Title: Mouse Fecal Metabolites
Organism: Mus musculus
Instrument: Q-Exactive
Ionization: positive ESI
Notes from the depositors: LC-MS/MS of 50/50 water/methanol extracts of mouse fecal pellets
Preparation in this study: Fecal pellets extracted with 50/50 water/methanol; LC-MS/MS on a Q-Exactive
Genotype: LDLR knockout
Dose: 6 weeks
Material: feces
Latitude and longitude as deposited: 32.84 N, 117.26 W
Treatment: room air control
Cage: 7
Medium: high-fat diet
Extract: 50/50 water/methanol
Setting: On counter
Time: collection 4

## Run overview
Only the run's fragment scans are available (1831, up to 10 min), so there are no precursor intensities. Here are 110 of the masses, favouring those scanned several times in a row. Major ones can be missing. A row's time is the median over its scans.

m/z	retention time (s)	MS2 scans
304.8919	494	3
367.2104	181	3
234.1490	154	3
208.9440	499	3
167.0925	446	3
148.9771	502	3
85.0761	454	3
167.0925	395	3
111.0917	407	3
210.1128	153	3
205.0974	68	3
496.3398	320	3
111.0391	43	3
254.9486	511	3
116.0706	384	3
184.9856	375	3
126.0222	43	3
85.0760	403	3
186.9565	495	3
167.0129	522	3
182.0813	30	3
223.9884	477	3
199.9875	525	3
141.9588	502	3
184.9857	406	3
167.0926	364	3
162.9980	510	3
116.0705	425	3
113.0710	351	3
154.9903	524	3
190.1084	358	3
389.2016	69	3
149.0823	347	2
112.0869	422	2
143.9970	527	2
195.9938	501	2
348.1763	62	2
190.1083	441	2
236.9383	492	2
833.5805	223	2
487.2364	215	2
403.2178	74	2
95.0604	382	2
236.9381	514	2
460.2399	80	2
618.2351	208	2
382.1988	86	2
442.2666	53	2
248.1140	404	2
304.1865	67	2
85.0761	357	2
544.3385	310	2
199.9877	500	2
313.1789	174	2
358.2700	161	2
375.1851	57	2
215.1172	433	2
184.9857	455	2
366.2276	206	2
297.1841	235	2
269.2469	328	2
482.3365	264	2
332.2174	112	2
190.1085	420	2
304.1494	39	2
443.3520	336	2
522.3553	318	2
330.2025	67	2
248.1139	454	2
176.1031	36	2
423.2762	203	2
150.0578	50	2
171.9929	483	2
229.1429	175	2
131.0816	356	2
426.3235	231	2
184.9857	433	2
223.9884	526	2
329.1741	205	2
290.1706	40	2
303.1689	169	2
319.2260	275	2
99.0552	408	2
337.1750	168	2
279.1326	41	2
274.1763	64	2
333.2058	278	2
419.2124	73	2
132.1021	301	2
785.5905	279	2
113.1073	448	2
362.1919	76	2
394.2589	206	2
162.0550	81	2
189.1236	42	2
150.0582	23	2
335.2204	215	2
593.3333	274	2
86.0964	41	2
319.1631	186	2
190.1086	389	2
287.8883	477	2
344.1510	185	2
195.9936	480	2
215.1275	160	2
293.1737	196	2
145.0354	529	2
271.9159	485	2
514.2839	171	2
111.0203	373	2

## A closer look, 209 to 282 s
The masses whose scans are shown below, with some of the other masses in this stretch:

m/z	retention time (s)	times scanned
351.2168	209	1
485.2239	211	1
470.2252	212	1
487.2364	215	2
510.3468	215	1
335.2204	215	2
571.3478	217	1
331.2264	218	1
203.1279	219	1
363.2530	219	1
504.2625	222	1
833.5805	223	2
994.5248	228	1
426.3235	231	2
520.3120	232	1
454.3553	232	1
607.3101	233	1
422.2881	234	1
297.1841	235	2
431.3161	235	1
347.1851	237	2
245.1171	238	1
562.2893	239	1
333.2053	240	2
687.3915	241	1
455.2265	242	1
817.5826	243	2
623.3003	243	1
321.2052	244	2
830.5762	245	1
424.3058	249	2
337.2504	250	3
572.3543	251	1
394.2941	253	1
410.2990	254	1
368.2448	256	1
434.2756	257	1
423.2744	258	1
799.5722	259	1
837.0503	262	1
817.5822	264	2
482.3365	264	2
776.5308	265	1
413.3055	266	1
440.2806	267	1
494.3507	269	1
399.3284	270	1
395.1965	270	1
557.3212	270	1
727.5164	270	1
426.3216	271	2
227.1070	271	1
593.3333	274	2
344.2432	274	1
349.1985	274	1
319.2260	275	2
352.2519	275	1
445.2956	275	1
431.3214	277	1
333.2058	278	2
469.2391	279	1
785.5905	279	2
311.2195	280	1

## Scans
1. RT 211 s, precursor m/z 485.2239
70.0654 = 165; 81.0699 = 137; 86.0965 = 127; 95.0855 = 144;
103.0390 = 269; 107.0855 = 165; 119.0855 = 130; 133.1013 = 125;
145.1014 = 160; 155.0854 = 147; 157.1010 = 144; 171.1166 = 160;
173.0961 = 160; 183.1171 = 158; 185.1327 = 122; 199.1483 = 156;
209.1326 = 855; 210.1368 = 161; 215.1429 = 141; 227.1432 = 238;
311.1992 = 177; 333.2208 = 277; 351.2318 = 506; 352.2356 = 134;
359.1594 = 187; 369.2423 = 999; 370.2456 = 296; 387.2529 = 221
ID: Low-mass fragments fit 171.1166 C13H15+, 157.1010 C12H13+, 155.0854 C12H11+, 145.1014 C11H13+, 133.1013 C10H13+, 119.0855 C9H11+, 107.0855 C8H11+, 103.0390 C4H7O3+, 95.0855 C7H11+, 86.0965 C5H12N+, 81.0699 C6H9+, 70.0654 C4H8N+.

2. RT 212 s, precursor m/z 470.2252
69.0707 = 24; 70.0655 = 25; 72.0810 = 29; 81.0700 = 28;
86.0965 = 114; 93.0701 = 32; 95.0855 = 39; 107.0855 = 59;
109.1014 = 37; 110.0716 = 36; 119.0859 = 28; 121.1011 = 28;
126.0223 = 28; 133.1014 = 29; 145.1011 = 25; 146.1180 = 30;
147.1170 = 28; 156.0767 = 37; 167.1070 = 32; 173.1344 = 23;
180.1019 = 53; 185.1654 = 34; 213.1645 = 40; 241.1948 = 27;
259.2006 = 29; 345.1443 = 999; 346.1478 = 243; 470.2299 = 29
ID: Low-mass fragments fit 107.0855 C8H11+, 86.0965 C5H12N+.

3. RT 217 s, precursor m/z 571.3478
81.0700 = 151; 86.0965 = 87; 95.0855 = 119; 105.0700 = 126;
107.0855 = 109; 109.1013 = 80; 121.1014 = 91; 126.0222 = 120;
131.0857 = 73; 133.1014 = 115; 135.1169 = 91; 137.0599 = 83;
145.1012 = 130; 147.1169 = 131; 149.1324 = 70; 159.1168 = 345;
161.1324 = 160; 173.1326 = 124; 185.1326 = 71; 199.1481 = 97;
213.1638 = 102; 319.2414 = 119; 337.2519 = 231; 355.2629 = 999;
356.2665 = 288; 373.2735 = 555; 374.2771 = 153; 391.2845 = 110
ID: C30H51O10+; most likely C30H50O10 as [M+H]+. No structure assigned. Estimated probability 0.98. Likely class: Steroids and steroid derivatives.
Chance of each structure for C30H50O10 [M+H]+:
- CC(CCC(=O)O)C1CCC2C3C(O)C(O)C4CC(OC5OC(CO)C(O)C(O)C5O)CCC4(C)C3CCC12C (0.10)
- CC(CCC(=O)O)C1CCC2C3C(O)C(OC4OC(CO)C(O)C(O)C4O)C4CC(O)CCC4(C)C3CCC12C (in silico) (0.06)
- none of these (0.84)
Annotated peaks:
- 391.2845 C24H39O4+ loss of C6H12O6
- 373.2735 C24H37O3+ loss of C6H14O7
- 213.1638 C16H21+
- 199.1481 C15H19+
- 185.1326 C14H17+
- 173.1326 C13H17+
- 161.1324 C12H17+
- 159.1168 C12H15+
- 149.1324 C11H17+
- 147.1169 C11H15+
- 145.1012 C11H13+
- 137.0599 C8H9O2+
- 135.1169 C10H15+
- 133.1014 C10H13+
- 131.0857 C10H11+
- 121.1014 C9H13+
- 109.1013 C8H13+
- 107.0855 C8H11+
- 105.0700 C8H9+
- 95.0855 C7H11+
- 81.0700 C6H9+

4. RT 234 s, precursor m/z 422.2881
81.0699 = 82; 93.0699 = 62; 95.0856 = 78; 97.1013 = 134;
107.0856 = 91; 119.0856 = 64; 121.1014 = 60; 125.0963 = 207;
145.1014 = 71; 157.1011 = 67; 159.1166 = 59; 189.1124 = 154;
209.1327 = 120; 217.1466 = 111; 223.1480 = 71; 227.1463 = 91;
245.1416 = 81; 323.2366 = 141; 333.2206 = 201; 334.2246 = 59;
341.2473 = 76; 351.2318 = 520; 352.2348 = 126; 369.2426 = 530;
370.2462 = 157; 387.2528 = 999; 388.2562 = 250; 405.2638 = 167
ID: Tentatively 3a-7,12-diketo-cholanic-acid, CC(CCC(=O)O)C1CCC2C3C(=O)CC4CC(O)CCC4(C)C3CC(=O)C12C or a related isomer (C24H36O5, [M+NH4]+). Estimated probability 0.65. Likely class: Steroids and steroid derivatives.
Chance of each structure for C24H36O5 [M+NH4]+:
- 3a-7,12-diketo-cholanic-acid, CC(CCC(=O)O)C1CCC2C3C(=O)CC4CC(O)CCC4(C)C3CC(=O)C12C (0.34)
- 3alpha-Hydroxy-1,7-dioxo-5beta-cholan-24-oic Acid, CC(CCC(=O)O)C1CCC2C3C(=O)CC4CC(O)CC(=O)C4(C)C3CCC12C (0.05)
- CC(CCC(=O)O)C1CCC2C3CC(=O)C4CC(=O)CCC4(C)C3CC(O)C12C (0.03)
- none of these (0.58)
Annotated peaks:
- 405.2638 C24H37O5+ loss of NH3
- 387.2528 C24H35O4+ loss of H2O + NH3
- 369.2426 C24H33O3+ loss of 2 H2O + NH3
- 351.2318 C24H31O2+
- 341.2473 C23H33O2+
- 333.2206 C24H29O+
- 323.2366 C23H31O+
- 223.1480 C17H19+
- 209.1327 C16H17+
- 189.1124 C9H17O4+
- 159.1166 C12H15+
- 157.1011 C12H13+
- 145.1014 C11H13+
- 125.0963 C8H13O+
- 121.1014 C9H13+
- 119.0856 C9H11+
- 107.0856 C8H11+
- 97.1013 C7H13+
- 95.0856 C7H11+
- 93.0699 C7H9+
- 81.0699 C6H9+

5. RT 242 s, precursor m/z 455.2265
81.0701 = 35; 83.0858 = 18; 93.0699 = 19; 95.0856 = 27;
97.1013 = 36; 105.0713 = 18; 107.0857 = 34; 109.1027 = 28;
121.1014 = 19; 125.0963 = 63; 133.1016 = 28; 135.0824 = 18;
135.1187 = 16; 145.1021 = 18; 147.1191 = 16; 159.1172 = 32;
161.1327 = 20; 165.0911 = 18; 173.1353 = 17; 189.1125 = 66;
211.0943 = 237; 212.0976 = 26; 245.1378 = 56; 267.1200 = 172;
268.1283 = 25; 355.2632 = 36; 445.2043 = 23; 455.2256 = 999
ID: Best ion formula, uncertain: C21H36NaO9+.
Annotated peaks:
- 455.2256 C21H36NaO9+ precursor
- 267.1200 C12H20NaO5+ loss of C9H16O4
- 211.0943 C9H16NaO4+
- 189.1125 C9H17O4+
- 165.0911 C10H13O2+
- 161.1327 C12H17+
- 159.1172 C12H15+
- 145.1021 C11H13+
- 133.1016 C10H13+
- 125.0963 C8H13O+
- 121.1014 C9H13+
- 107.0857 C8H11+
- 97.1013 C7H13+
- 95.0856 C7H11+
- 93.0699 C7H9+
- 83.0858 C6H11+
- 81.0701 C6H9+

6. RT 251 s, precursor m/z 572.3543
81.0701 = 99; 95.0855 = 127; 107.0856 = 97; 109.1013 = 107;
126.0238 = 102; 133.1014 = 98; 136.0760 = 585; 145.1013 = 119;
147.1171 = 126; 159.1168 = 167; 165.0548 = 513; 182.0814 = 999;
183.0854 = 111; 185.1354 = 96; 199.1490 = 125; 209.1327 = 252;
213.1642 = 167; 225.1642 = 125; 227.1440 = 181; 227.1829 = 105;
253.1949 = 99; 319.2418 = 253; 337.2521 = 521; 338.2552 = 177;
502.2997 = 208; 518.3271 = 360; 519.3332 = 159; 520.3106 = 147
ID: [M+H]+ of C33H49NO7; probably Ldopa-udca, CC(CCC(=O)NC(Cc1ccc(O)c(O)c1)C(=O)O)C1CCC2C3C(O)CC4CC(O)CCC4(C)C3CCC12C or a near isomer. Estimated probability 0.75. Likely class: Steroids and steroid derivatives.
Annotated peaks:
- 518.3271 C33H44NO4+ loss of 3 H2O
- 337.2521 C24H33O+
- 319.2418 C24H31+
- 253.1949 C19H25+
- 227.1440 C16H19O+
- 225.1642 C17H21+
- 213.1642 C16H21+
- 209.1327 C16H17+
- 199.1490 C15H19+
- 182.0814 C9H12NO3+
- 165.0548 C9H9O3+
- 159.1168 C12H15+
- 147.1171 C11H15+
- 145.1013 C11H13+
- 136.0760 C8H10NO+
- 133.1014 C10H13+
- 109.1013 C8H13+
- 107.0856 C8H11+
- 95.0855 C7H11+
- 81.0701 C6H9+

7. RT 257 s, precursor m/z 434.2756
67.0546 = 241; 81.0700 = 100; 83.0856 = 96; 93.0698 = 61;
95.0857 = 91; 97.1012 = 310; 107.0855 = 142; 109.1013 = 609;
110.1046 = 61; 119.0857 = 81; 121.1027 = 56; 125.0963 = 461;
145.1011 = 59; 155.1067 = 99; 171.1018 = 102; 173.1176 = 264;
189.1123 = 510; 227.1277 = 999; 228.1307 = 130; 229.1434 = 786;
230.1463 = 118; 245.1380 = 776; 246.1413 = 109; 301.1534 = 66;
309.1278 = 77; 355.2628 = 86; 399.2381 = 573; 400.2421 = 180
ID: C21H40NO8+; most likely C21H36O8 as [M+NH4]+. No structure assigned. Estimated probability 0.98.
Annotated peaks:
- 399.2381 C21H35O7+ loss of H2O + NH3
- 245.1380 C12H21O5+ loss of C9H19NO3
- 229.1434 C12H21O4+
- 227.1277 C12H19O4+
- 189.1123 C9H17O4+
- 173.1176 C9H17O3+
- 171.1018 C9H15O3+
- 155.1067 C9H15O2+
- 145.1011 C11H13+
- 125.0963 C8H13O+
- 119.0857 C9H11+
- 109.1013 C8H13+
- 107.0855 C8H11+
- 97.1012 C7H13+
- 95.0857 C7H11+
- 93.0698 C7H9+
- 83.0856 C6H11+
- 81.0700 C6H9+
- 67.0546 C5H7+

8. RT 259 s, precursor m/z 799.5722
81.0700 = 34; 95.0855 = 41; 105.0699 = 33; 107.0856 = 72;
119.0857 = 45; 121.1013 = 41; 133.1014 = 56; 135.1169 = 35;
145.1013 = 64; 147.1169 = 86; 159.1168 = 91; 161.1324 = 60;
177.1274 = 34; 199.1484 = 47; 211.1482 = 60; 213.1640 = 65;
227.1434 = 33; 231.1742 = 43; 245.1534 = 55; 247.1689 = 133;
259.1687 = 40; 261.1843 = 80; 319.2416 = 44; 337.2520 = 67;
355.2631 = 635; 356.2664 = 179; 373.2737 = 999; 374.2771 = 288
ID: Ion formula C48H79O9+; adduct and structure open. This ion alone may not settle the call. Estimated probability 0.95.
Annotated peaks:
- 373.2737 C24H37O3+
- 355.2631 C24H35O2+
- 337.2520 C24H33O+
- 319.2416 C24H31+
- 261.1843 C17H25O2+
- 247.1689 C16H23O2+
- 245.1534 C16H21O2+
- 231.1742 C16H23O+
- 213.1640 C16H21+
- 211.1482 C16H19+
- 199.1484 C15H19+
- 161.1324 C12H17+
- 159.1168 C12H15+
- 147.1169 C11H15+
- 145.1013 C11H13+
- 133.1014 C10H13+
- 121.1013 C9H13+
- 119.0857 C9H11+
- 107.0856 C8H11+
- 95.0855 C7H11+

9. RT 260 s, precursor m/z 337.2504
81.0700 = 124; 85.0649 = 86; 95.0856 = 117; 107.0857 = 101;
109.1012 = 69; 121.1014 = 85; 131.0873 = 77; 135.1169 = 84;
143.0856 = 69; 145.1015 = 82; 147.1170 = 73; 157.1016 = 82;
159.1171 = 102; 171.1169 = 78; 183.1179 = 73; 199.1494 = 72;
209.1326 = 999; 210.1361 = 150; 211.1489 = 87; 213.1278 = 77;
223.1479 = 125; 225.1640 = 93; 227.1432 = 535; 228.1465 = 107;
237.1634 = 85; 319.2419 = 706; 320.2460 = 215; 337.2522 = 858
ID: Best ion formula, uncertain: C24H33O+. Estimated probability 0.84.
Annotated peaks:
- 337.2522 C24H33O+ precursor
- 319.2419 C24H31+ loss of H2O
- 237.1634 C18H21+ loss of C6H12O
- 227.1432 C16H19O+ loss of C8H14
- 225.1640 C17H21+ loss of C7H12O
- 223.1479 C17H19+ loss of C7H14O
- 213.1278 C15H17O+ loss of C9H16
- 211.1489 C16H19+ loss of C8H14O
- 209.1326 C16H17+ loss of C8H16O
- 199.1494 C15H19+ loss of C9H14O
- 183.1179 C14H15+ loss of C10H18O
- 171.1169 C13H15+ loss of C11H18O
- 159.1171 C12H15+ loss of C12H18O
- 157.1016 C12H13+ loss of C12H20O
- 147.1170 C11H15+ loss of C13H18O
- 145.1015 C11H13+ loss of C13H20O
- 143.0856 C11H11+ loss of C13H22O
- 135.1169 C10H15+
- 121.1014 C9H13+
- 109.1012 C8H13+
- 107.0857 C8H11+
- 95.0856 C7H11+
- 85.0649 C5H9O+
- 81.0700 C6H9+

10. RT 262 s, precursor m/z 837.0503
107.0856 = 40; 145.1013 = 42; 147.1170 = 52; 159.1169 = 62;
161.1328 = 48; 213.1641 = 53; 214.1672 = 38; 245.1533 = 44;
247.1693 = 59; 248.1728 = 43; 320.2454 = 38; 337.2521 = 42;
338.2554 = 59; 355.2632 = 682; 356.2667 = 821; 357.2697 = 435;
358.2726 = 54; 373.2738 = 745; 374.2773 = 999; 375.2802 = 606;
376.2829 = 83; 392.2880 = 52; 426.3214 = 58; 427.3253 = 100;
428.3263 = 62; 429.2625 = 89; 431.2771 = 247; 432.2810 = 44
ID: Low-mass fragments fit 159.1169 C12H15+, 147.1170 C11H15+.

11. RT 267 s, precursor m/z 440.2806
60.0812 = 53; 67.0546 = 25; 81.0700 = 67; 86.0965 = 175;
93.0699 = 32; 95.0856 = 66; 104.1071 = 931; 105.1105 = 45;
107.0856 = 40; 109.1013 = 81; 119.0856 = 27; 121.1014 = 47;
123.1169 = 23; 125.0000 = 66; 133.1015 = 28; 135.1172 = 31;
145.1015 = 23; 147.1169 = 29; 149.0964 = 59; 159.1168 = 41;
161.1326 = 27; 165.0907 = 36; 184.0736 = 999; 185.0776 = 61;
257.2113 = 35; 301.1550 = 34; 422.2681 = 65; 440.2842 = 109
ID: Tentative: LPC 12:0 (C20H42NO7P, [M+H]+). Class: lysophosphatidylcholine.
Annotated peaks:
- 257.2113 C15H29O3+ loss of C5H14NO4P
- 184.0736 C5H15NO4P+
- 125.0000 C2H6O4P+
- 104.1071 C5H14NO+
- 95.0856 C7H11+
- 86.0965 C5H12N+

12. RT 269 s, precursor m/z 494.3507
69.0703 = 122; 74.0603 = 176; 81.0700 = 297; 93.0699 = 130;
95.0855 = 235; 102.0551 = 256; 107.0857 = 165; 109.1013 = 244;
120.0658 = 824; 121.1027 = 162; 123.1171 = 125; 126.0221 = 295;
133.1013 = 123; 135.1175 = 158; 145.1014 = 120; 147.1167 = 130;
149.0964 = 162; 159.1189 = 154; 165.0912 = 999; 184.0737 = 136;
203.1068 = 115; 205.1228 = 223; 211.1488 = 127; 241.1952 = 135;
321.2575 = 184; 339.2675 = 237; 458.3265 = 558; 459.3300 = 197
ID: [M+H]+ of C28H47NO6; probably Thr-UDCA, CC(O)C(NC(=O)CCC(C)C1CCC2C3C(O)CC4CC(O)CCC4(C)C3CCC12C)C(=O)O or a near isomer. Estimated probability 0.79. Likely class: Steroids and steroid derivatives.
Annotated peaks:
- 458.3265 C28H44NO4+ loss of 2 H2O
- 241.1952 C18H25+
- 211.1488 C16H19+
- 205.1228 C13H17O2+
- 203.1068 C13H15O2+
- 165.0912 C10H13O2+
- 149.0964 C10H13O+
- 147.1167 C11H15+
- 145.1014 C11H13+
- 135.1175 C10H15+
- 133.1013 C10H13+
- 123.1171 C9H15+
- 120.0658 C4H10NO3+
- 109.1013 C8H13+
- 107.0857 C8H11+
- 102.0551 C4H8NO2+
- 95.0855 C7H11+
- 93.0699 C7H9+
- 81.0700 C6H9+
- 74.0603 C3H8NO+
- 69.0703 C5H9+

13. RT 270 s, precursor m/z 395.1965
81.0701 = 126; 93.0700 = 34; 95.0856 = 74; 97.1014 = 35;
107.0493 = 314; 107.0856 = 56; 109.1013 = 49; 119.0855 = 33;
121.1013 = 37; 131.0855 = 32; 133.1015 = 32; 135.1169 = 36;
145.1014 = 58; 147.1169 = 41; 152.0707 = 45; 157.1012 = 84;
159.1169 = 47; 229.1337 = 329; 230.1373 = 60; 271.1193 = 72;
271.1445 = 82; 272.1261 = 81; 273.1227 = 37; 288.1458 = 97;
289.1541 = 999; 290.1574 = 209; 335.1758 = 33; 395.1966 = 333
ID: C23H27N2O4+; most likely C23H26N2O4 as [M+H]+. No structure assigned. Estimated probability 0.93.
Annotated peaks:
- 395.1966 C23H27N2O4+ precursor
- 289.1541 C16H21N2O3+ loss of C7H6O
- 272.1261 C16H18NO3+ loss of C7H9NO
- 271.1445 C16H19N2O2+ loss of C7H8O2
- 229.1337 C14H17N2O+ loss of C9H10O3
- 159.1169 C12H15+
- 157.1012 C12H13+
- 152.0707 C8H10NO2+
- 147.1169 C11H15+
- 145.1014 C11H13+
- 109.1013 C8H13+
- 107.0856 C8H11+
- 107.0493 C7H7O+
- 95.0856 C7H11+
- 81.0701 C6H9+

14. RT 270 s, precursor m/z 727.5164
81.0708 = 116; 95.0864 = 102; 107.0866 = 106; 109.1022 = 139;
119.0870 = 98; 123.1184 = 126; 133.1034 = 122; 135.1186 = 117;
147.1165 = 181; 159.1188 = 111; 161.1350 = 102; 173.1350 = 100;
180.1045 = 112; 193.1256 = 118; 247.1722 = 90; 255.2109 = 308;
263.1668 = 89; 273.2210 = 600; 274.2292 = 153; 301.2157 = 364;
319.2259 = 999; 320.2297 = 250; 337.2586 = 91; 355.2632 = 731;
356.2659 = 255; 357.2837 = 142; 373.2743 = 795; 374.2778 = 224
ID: Low-mass fragments fit 147.1165 C11H15+, 109.1022 C8H13+, 107.0866 C8H11+, 95.0864 C7H11+, 81.0708 C6H9+.

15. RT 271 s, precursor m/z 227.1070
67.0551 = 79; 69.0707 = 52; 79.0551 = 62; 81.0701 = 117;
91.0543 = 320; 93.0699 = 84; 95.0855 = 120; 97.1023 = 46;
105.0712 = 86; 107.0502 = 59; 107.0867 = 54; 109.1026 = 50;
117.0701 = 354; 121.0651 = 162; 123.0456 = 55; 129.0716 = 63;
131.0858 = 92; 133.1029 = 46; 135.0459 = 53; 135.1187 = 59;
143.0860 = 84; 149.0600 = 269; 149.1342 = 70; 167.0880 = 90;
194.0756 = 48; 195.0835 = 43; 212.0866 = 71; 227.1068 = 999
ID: Ion formula C15H15O2+; adduct and structure open. Estimated probability 1.00.
Annotated peaks:
- 227.1068 C15H15O2+ precursor
- 149.0600 C9H9O2+ loss of C6H6
- 143.0860 C11H11+ loss of C4H4O2
- 131.0858 C10H11+ loss of C5H4O2
- 121.0651 C8H9O+ loss of C7H6O
- 117.0701 C9H9+ loss of C6H6O2
- 107.0867 C8H11+ loss of C7H4O2
- 107.0502 C7H7O+ loss of C8H8O
- 105.0712 C8H9+ loss of C7H6O2
- 95.0855 C7H11+ loss of C8H4O2
- 93.0699 C7H9+ loss of C8H6O2
- 91.0543 C7H7+ loss of C8H8O2
- 81.0701 C6H9+ loss of C9H6O2
- 79.0551 C6H7+ loss of C9H8O2
- 69.0707 C5H9+ loss of C10H6O2
- 67.0551 C5H7+ loss of C10H8O2

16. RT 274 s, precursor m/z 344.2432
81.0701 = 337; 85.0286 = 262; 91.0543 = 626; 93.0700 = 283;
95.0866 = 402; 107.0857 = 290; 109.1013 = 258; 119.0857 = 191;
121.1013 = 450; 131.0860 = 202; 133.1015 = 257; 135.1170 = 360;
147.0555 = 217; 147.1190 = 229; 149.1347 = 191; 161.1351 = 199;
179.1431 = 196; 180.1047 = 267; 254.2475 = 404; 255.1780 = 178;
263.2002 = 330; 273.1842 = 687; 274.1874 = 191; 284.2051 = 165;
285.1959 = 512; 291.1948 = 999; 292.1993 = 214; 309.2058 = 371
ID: Ion formula C18H34NO5+; adduct and structure open. Estimated probability 0.99.
Annotated peaks:
- 309.2058 C18H29O4+ loss of H2O + NH3
- 291.1948 C18H27O3+ loss of 2 H2O + NH3
- 273.1842 C18H25O2+
- 263.2002 C17H27O2+
- 254.2475 C16H32NO+ loss of C2H2O4
- 179.1431 C12H19O+ loss of C6H15NO4
- 135.1170 C10H15+
- 133.1015 C10H13+
- 131.0860 C10H11+
- 121.1013 C9H13+
- 119.0857 C9H11+
- 109.1013 C8H13+
- 107.0857 C8H11+
- 95.0866 C7H11+
- 93.0700 C7H9+
- 91.0543 C7H7+
- 85.0286 C4H5O2+
- 81.0701 C6H9+

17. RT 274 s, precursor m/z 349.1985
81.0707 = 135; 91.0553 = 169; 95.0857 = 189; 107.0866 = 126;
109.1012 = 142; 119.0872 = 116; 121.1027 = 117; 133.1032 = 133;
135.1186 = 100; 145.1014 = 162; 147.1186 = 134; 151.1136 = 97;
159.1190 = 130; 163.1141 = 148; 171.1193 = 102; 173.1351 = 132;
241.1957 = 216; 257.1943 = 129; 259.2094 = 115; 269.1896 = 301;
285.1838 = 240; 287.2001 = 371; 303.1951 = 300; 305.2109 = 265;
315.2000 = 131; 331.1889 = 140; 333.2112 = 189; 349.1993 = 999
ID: C18H30NaO5+; most likely C18H30O5 as [M+Na]+. No structure assigned. This ion alone may not settle the call. Estimated probability 0.92.
Annotated peaks:
- 349.1993 C18H30NaO5+ precursor
- 331.1889 C18H28NaO4+ loss of H2O
- 305.2109 C17H30NaO3+ loss of CO2
- 303.1951 C17H28NaO3+ loss of CH2O2
- 287.2001 C17H28NaO2+ loss of CH2O3
- 285.1838 C17H26NaO2+ loss of CH2O2 + H2O
- 269.1896 C17H26NaO+ loss of CH4O4
- 145.1014 C11H13+
- 109.1012 C8H13+
- 107.0866 C8H11+
- 95.0857 C7H11+
- 91.0553 C7H7+
- 81.0707 C6H9+

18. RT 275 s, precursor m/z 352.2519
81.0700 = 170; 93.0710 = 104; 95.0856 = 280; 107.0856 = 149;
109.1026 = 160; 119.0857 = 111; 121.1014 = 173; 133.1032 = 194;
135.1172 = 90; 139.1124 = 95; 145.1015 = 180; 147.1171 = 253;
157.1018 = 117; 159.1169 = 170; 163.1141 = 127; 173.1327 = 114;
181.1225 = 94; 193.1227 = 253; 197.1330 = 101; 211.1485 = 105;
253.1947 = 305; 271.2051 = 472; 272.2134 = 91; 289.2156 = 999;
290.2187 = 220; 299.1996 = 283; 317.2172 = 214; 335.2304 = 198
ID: C20H34NO4+; most likely C20H30O4 as [M+NH4]+. No structure assigned. Estimated probability 0.97.
Annotated peaks:
- 299.1996 C20H27O2+ loss of 2 H2O + NH3
- 289.2156 C19H29O2+ loss of CH5NO2
- 271.2051 C19H27O+
- 253.1947 C19H25+
- 193.1227 C12H17O2+ loss of C8H17NO2
- 181.1225 C11H17O2+ loss of C9H17NO2
- 173.1327 C13H17+ loss of C7H17NO4
- 159.1169 C12H15+ loss of C8H19NO4
- 157.1018 C12H13+
- 147.1171 C11H15+
- 145.1015 C11H13+
- 139.1124 C9H15O+
- 135.1172 C10H15+
- 121.1014 C9H13+
- 119.0857 C9H11+
- 107.0856 C8H11+
- 95.0856 C7H11+
- 93.0710 C7H9+
- 81.0700 C6H9+

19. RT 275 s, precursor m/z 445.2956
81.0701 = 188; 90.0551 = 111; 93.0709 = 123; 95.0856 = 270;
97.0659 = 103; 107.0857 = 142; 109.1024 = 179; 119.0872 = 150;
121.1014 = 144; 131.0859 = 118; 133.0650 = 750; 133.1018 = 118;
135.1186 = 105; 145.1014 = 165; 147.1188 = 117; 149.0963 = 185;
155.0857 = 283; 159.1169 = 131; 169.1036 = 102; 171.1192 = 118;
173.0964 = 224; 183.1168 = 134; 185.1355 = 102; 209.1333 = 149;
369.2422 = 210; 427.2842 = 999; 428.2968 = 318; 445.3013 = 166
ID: Ion formula C27H41O5+; adduct and structure open. Estimated probability 1.00.
Annotated peaks:
- 427.2842 C27H39O4+ loss of H2O
- 369.2422 C24H33O3+ loss of C3H8O2
- 209.1333 C16H17+
- 183.1168 C14H15+
- 173.0964 C12H13O+
- 159.1169 C12H15+
- 155.0857 C12H11+
- 149.0963 C10H13O+
- 145.1014 C11H13+
- 133.1018 C10H13+
- 133.0650 C9H9O+
- 131.0859 C10H11+
- 121.1014 C9H13+
- 109.1024 C8H13+
- 107.0857 C8H11+
- 97.0659 C6H9O+
- 95.0856 C7H11+
- 93.0709 C7H9+
- 81.0701 C6H9+

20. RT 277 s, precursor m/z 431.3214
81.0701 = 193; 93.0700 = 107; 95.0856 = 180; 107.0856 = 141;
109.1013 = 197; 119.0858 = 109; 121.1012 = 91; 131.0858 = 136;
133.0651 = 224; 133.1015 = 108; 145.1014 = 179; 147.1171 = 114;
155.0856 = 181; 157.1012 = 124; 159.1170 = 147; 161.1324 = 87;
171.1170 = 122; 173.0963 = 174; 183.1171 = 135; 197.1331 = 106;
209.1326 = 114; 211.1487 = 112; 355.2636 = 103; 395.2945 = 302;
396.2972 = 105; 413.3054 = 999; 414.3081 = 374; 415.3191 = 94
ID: Low-mass fragments fit 171.1170 C13H15+, 161.1324 C12H17+, 159.1170 C12H15+, 157.1012 C12H13+, 155.0856 C12H11+, 147.1171 C11H15+, 145.1014 C11H13+, 133.1015 C10H13+, 131.0858 C10H11+, 121.1012 C9H13+, 119.0858 C9H11+, 109.1013 C8H13+, 107.0856 C8H11+, 95.0856 C7H11+, 93.0700 C7H9+, 81.0701 C6H9+.

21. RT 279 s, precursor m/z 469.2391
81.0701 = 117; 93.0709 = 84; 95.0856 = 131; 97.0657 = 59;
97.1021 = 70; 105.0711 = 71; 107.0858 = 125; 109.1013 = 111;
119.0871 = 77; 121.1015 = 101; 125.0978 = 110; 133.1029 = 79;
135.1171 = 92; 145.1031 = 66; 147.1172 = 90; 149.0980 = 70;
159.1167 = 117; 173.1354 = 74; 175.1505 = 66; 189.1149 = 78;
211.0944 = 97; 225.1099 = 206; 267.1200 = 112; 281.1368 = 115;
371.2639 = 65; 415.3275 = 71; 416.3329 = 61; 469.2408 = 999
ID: Losses from the precursor: H3PO4 to 371.2639. Low-mass fragments fit 159.1167 C12H15+, 147.1172 C11H15+, 135.1171 C10H15+, 121.1015 C9H13+, 109.1013 C8H13+, 107.0858 C8H11+, 105.0711 C8H9+, 97.1021 C7H13+, 97.0657 C6H9O+, 95.0856 C7H11+, 93.0709 C7H9+, 81.0701 C6H9+.

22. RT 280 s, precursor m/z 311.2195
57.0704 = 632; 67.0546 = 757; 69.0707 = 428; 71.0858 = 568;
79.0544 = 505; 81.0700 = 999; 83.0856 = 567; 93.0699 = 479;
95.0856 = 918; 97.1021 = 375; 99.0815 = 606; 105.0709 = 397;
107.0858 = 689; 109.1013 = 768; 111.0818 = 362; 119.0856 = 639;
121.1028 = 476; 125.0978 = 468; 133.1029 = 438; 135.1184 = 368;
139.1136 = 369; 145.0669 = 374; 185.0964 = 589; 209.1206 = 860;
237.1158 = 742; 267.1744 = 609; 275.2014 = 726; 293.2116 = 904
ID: Ion formula C18H31O4+; adduct and structure open. Estimated probability 1.00.
Annotated peaks:
- 293.2116 C18H29O3+ loss of H2O
- 275.2014 C18H27O2+ loss of 2 H2O
- 119.0856 C9H11+ loss of C9H20O4
- 109.1013 C8H13+
- 107.0858 C8H11+
- 105.0709 C8H9+
- 99.0815 C6H11O+
- 97.1021 C7H13+
- 95.0856 C7H11+
- 93.0699 C7H9+
- 83.0856 C6H11+
- 81.0700 C6H9+
- 79.0544 C6H7+
- 71.0858 C5H11+
- 69.0707 C5H9+
- 67.0546 C5H7+
- 57.0704 C4H9+

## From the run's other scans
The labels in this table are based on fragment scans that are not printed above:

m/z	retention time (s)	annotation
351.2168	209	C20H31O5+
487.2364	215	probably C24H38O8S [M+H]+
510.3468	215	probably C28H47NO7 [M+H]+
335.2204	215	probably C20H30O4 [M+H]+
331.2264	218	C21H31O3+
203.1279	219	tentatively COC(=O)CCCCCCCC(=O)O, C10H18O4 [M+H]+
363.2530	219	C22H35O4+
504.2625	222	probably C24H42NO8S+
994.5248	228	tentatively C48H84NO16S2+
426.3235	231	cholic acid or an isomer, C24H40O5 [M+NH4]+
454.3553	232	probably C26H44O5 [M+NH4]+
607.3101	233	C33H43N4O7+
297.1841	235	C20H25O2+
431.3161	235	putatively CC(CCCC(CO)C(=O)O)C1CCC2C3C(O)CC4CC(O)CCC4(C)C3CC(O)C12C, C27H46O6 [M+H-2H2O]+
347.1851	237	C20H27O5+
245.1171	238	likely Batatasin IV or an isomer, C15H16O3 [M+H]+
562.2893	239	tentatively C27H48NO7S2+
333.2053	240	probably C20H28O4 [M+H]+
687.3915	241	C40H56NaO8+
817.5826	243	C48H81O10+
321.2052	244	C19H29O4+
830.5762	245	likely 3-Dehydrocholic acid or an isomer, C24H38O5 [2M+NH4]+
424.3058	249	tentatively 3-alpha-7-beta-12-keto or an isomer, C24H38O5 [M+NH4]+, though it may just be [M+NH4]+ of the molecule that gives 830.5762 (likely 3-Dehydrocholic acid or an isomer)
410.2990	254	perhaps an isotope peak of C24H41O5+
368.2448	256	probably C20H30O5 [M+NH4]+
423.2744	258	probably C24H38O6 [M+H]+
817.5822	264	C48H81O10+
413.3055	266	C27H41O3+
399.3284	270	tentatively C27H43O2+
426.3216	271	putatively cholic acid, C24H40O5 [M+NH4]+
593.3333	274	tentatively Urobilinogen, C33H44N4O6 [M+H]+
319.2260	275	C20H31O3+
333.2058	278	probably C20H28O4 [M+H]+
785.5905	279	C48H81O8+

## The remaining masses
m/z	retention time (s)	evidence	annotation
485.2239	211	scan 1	unassigned
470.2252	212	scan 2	unassigned
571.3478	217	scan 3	probably C30H50O10 [M+H]+
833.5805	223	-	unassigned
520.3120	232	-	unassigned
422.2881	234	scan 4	tentatively 3a-7,12-diketo-cholanic-acid or an isomer, C24H36O5 [M+NH4]+
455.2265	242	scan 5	tentatively C21H36NaO9+
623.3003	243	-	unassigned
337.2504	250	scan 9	tentatively C24H33O+
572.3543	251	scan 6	likely Ldopa-udca or an isomer, C33H49NO7 [M+H]+
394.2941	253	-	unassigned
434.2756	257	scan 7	probably C21H36O8 [M+NH4]+
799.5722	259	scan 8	probably C48H79O9+
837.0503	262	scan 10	unassigned
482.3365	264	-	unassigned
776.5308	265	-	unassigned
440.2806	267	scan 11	tentatively LPC 12:0 or an isomer, C20H42NO7P [M+H]+, often an added standard
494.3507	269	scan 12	likely Thr-UDCA or an isomer, C28H47NO6 [M+H]+
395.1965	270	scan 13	probably C23H26N2O4 [M+H]+
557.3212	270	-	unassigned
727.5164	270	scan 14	unassigned
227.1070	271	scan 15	C15H15O2+
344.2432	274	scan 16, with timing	probably [M+NH4]+ of the molecule that gives 349.1985 (C18H30O5)
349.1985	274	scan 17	probably C18H30O5 [M+Na]+
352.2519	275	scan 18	probably C20H30O4 [M+NH4]+
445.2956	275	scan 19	C27H41O5+
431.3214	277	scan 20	unassigned
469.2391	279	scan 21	unassigned
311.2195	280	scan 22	C18H31O4+

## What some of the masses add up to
- At 274 s, 2 masses probably come from one molecule, C18H30O5: 349.1985 [M+Na]+ and 344.2432 [M+NH4]+.